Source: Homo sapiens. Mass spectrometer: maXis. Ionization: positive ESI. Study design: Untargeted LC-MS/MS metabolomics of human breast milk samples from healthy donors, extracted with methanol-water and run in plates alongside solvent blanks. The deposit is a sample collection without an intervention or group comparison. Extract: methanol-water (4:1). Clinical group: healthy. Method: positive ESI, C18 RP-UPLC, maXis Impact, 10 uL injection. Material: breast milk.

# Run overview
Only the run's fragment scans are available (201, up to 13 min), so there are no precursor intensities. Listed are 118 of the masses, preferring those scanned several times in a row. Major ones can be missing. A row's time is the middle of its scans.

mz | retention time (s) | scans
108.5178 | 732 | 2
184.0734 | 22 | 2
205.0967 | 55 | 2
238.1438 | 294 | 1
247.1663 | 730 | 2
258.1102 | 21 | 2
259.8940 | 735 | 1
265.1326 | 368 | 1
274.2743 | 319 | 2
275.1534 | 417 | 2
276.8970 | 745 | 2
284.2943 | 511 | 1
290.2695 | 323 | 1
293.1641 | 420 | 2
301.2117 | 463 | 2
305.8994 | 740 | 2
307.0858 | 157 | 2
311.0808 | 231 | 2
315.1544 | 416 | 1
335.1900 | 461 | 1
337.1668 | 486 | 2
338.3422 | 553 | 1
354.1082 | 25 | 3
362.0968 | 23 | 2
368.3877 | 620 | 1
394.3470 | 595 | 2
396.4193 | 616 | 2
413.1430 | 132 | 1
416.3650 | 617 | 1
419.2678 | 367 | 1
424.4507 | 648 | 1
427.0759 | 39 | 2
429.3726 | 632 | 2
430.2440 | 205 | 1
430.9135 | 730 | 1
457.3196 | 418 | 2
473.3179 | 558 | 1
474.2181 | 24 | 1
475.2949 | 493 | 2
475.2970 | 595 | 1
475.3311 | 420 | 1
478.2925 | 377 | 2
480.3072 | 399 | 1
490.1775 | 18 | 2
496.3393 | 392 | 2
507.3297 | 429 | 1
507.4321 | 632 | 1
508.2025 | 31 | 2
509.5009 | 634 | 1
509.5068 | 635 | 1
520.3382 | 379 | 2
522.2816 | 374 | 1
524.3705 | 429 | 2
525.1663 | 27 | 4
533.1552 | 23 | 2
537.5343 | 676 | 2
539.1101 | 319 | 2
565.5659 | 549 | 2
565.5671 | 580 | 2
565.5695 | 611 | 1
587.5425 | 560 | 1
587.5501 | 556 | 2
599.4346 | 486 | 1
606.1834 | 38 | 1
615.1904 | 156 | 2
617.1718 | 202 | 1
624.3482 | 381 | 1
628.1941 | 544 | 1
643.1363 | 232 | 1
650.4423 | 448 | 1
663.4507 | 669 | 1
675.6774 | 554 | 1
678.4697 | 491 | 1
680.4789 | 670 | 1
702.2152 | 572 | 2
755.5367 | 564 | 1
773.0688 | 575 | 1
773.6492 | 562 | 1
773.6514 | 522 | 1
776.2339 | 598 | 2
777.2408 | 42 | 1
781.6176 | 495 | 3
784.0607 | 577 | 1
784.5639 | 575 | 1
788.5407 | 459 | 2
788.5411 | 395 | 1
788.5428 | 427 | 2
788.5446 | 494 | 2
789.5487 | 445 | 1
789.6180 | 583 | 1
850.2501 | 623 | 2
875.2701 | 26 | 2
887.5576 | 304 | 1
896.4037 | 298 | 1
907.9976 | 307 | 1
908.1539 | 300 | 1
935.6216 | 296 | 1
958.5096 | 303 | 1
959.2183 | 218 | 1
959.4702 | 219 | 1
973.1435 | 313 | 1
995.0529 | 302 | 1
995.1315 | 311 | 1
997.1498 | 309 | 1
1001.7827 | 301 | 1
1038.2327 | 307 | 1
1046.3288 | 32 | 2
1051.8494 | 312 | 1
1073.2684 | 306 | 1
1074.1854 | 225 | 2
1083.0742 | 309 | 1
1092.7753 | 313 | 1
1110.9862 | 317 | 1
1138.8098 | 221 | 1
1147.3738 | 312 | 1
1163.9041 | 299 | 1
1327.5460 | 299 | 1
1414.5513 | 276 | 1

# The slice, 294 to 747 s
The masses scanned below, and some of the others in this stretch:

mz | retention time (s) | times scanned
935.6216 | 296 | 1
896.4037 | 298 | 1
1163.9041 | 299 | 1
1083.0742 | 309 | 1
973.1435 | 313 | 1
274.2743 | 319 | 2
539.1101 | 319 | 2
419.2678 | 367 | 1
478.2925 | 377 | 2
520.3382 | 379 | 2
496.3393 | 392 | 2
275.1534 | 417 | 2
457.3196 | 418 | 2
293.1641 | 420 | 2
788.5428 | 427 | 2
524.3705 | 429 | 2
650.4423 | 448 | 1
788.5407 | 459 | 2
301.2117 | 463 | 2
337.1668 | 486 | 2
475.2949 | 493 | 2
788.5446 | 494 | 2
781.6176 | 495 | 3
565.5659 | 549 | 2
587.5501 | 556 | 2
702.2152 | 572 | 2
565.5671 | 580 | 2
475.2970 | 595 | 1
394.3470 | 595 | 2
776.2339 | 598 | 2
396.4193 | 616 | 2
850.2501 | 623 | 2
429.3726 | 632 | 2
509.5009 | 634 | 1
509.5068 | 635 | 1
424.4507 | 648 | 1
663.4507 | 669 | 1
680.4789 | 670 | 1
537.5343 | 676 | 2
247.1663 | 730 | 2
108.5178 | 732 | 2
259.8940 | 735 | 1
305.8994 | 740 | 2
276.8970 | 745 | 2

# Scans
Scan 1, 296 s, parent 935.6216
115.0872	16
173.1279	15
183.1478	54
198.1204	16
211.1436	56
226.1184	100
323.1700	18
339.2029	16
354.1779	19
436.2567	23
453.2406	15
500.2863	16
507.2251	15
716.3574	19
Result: By mass alone: 115.0872 C5H11N2O+.

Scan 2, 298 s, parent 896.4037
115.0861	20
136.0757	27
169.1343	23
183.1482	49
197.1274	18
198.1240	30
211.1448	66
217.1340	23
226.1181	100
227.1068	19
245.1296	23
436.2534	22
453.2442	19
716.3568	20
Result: By mass alone: 169.1343 C9H17N2O+, 115.0861 C5H11N2O+.

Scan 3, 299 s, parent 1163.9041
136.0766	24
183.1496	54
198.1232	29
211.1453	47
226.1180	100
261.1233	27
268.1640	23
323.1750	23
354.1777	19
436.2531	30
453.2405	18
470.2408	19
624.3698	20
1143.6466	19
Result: By mass alone: 136.0766 C8H10NO+. Commonly read as 136.0766 (tyrosine immonium), though other structures fit.

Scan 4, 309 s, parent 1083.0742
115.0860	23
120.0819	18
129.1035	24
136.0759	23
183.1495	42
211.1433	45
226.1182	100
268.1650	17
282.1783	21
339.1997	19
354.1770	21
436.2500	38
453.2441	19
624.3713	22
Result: By mass alone: 136.0759 C8H10NO+, 115.0860 C5H11N2O+. Commonly read as 136.0759 (tyrosine immonium), though other structures fit.

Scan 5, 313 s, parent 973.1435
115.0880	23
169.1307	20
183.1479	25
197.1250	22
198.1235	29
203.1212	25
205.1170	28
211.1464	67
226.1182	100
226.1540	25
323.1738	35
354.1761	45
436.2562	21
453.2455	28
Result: Not annotated.

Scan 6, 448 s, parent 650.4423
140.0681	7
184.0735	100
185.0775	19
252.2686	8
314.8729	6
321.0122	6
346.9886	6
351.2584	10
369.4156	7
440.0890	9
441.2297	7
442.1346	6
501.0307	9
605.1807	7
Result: Tentatively the lipid PC 25:1;O (C33H64NO9P, [M+H]+). A better scan would help confirm this. (p = 0.60).
Annotated peaks:
- m/z 184.0735 C5H15NO4P+
- m/z 252.2686 C17H34N+

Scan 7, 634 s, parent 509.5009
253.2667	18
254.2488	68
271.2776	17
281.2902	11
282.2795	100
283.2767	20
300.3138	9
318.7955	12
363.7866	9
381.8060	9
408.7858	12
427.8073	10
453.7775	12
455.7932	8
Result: Tentative composition C32H65N2O2+. A better scan would help confirm this. (p = 0.76).
Annotated peaks:
- m/z 254.2488 C16H32NO+
- m/z 282.2795 C18H36NO+

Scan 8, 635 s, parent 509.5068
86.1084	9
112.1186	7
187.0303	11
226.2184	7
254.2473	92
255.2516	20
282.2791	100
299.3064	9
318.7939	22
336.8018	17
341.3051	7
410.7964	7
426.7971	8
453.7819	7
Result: Tentative composition C32H65N2O2+. A better scan would help confirm this. (p = 0.75).
Annotated peaks:
- m/z 254.2473 C16H32NO+
- m/z 282.2791 C18H36NO+
- m/z 299.3064 C18H39N2O+

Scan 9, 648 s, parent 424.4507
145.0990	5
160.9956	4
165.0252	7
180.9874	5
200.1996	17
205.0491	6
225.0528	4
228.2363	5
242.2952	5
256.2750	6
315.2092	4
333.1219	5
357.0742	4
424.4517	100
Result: Tentative composition C28H58NO+. A better scan would help confirm this.

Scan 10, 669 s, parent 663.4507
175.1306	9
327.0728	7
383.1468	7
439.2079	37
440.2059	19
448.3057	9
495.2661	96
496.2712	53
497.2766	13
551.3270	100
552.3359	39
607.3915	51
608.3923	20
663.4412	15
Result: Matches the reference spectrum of Tris(2,4-di-tert-butylphenyl)phosphate. Formula C42H63O4P, ion [M+H]+, structure CC(C)(C)c1cc(C(C)(C)C)ccc1OP(=O)(Oc1ccc(C(C)(C)C)cc1C(C)(C)C)Oc1ccc(C(C)(C)C)cc1C(C)(C)C. (Organic acids and derivatives > Organic phosphoric acids and derivatives).
Annotated peaks:
- m/z 495.2661 C30H40O4P+
- m/z 551.3270 C34H48O4P+
- m/z 552.3359 C34H49O4P+•
- m/z 607.3915 C38H56O4P+ (loss of C4H8)

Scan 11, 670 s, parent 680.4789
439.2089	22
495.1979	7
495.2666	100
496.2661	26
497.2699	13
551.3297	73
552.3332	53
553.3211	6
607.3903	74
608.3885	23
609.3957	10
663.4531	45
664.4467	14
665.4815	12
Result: Appears at about the same time as scan 10, and together they fit one molecule, C42H63O4P, as [M+H]+ there and [M+NH4]+ here. So this ion is probably C42H67NO4P+.
Annotated peaks:
- m/z 495.2666 C30H40O4P+
- m/z 551.3297 C34H48O4P+
- m/z 607.3903 C38H56O4P+ (loss of C4H11N)
- m/z 608.3885 C37H55NO4P+ (loss of C5H12)
- m/z 663.4531 C42H64O4P+ (loss of NH3)
- m/z 664.4467 C41H63NO4P+ (loss of CH4)

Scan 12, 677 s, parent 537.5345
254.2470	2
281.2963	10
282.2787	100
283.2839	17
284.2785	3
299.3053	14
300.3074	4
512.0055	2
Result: [M+H]+ of C34H68N2O2; a weak lead is N-[2-(hexadecanoylamino)ethyl]hexadecanamide, CCCCCCCCCCCCCCCC(=O)NCCNC(=O)CCCCCCCCCCCCCCC or something close to it. (p = 0.68). Likely class: Fatty Acyls.
Annotated peaks:
- m/z 281.2963 C18H37N2+
- m/z 282.2787 C18H36NO+
- m/z 299.3053 C18H39N2O+

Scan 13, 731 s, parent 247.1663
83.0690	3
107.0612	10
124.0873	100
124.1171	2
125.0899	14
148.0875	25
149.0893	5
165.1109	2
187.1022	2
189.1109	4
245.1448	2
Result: The ion is C12H19N6+. A better scan would help confirm this. (p = 0.96).
Annotated peaks:
- m/z 107.0612 C6H7N2+
- m/z 124.0873 C6H10N3+
- m/z 148.0875 C8H10N3+ (loss of C4H9N3)

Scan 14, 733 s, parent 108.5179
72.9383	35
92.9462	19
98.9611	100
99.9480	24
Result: Likely inorganic or metal-containing ion. (p = 0.80)

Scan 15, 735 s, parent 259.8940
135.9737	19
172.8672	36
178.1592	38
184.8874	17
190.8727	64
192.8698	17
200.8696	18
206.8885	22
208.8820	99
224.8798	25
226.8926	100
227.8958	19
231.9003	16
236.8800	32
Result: Likely inorganic or metal-containing ion. (p = 0.80)

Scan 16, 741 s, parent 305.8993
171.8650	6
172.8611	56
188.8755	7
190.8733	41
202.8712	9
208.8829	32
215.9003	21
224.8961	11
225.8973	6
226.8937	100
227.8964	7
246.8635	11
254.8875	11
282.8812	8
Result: Likely inorganic or metal-containing ion. (p = 0.80)

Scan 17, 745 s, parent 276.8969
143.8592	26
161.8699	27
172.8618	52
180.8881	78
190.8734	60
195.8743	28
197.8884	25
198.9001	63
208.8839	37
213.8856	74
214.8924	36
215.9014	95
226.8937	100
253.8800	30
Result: Likely inorganic or metal-containing ion. (p = 0.80)

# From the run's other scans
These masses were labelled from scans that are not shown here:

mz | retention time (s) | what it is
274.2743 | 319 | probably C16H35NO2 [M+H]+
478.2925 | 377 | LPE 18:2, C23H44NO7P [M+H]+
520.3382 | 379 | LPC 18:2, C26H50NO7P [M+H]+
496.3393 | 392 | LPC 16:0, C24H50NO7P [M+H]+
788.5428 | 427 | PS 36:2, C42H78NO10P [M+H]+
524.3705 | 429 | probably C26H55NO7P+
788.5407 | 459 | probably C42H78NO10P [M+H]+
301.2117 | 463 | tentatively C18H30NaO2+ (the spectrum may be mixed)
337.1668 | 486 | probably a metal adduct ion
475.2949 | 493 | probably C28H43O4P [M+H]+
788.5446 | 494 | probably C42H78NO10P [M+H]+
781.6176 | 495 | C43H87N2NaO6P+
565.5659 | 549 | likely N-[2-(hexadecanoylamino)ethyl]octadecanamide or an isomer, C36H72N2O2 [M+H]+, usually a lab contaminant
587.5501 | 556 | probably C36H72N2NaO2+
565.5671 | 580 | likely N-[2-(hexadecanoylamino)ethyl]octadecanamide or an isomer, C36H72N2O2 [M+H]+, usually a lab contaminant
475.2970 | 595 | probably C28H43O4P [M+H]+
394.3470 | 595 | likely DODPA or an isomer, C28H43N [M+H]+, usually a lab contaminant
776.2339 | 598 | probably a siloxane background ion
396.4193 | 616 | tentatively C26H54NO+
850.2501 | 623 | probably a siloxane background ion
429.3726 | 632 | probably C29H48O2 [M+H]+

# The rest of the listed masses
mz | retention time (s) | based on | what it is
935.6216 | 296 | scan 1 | unknown
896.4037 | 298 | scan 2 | unknown
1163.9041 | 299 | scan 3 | unknown
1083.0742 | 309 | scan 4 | unknown
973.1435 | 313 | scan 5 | unknown
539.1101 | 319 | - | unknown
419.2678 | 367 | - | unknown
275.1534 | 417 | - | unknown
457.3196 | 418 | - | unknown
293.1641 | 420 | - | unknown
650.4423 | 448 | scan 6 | tentatively PC 25:1;O, C33H64NO9P [M+H]+
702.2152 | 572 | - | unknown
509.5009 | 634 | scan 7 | tentatively C32H65N2O2+
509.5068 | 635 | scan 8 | tentatively C32H65N2O2+
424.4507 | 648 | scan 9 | tentatively C28H58NO+
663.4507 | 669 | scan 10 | putatively Tris(2,4-di-tert-butylphenyl)phosphate, C42H63O4P [M+H]+, usually a lab contaminant
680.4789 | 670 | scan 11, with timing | probably [M+NH4]+ of the molecule that gives 663.4507 (putatively Tris(2,4-di-tert-butylphenyl)phosphate), usually a lab contaminant
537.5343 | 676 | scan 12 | tentatively N-[2-(hexadecanoylamino)ethyl]hexadecanamide or an isomer, C34H68N2O2 [M+H]+, usually a lab contaminant
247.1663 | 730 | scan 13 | probably C12H19N6+
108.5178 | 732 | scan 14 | probably an inorganic or metal-containing ion
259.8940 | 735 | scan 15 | probably an inorganic or metal-containing ion
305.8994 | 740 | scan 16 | probably an inorganic or metal-containing ion
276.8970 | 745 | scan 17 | probably an inorganic or metal-containing ion

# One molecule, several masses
- At 669 s, 2 masses probably come from one molecule, putatively Tris(2,4-di-tert-butylphenyl)phosphate (C42H63O4P), usually a lab contaminant: 663.4507 [M+H]+ and 680.4789 [M+NH4]+.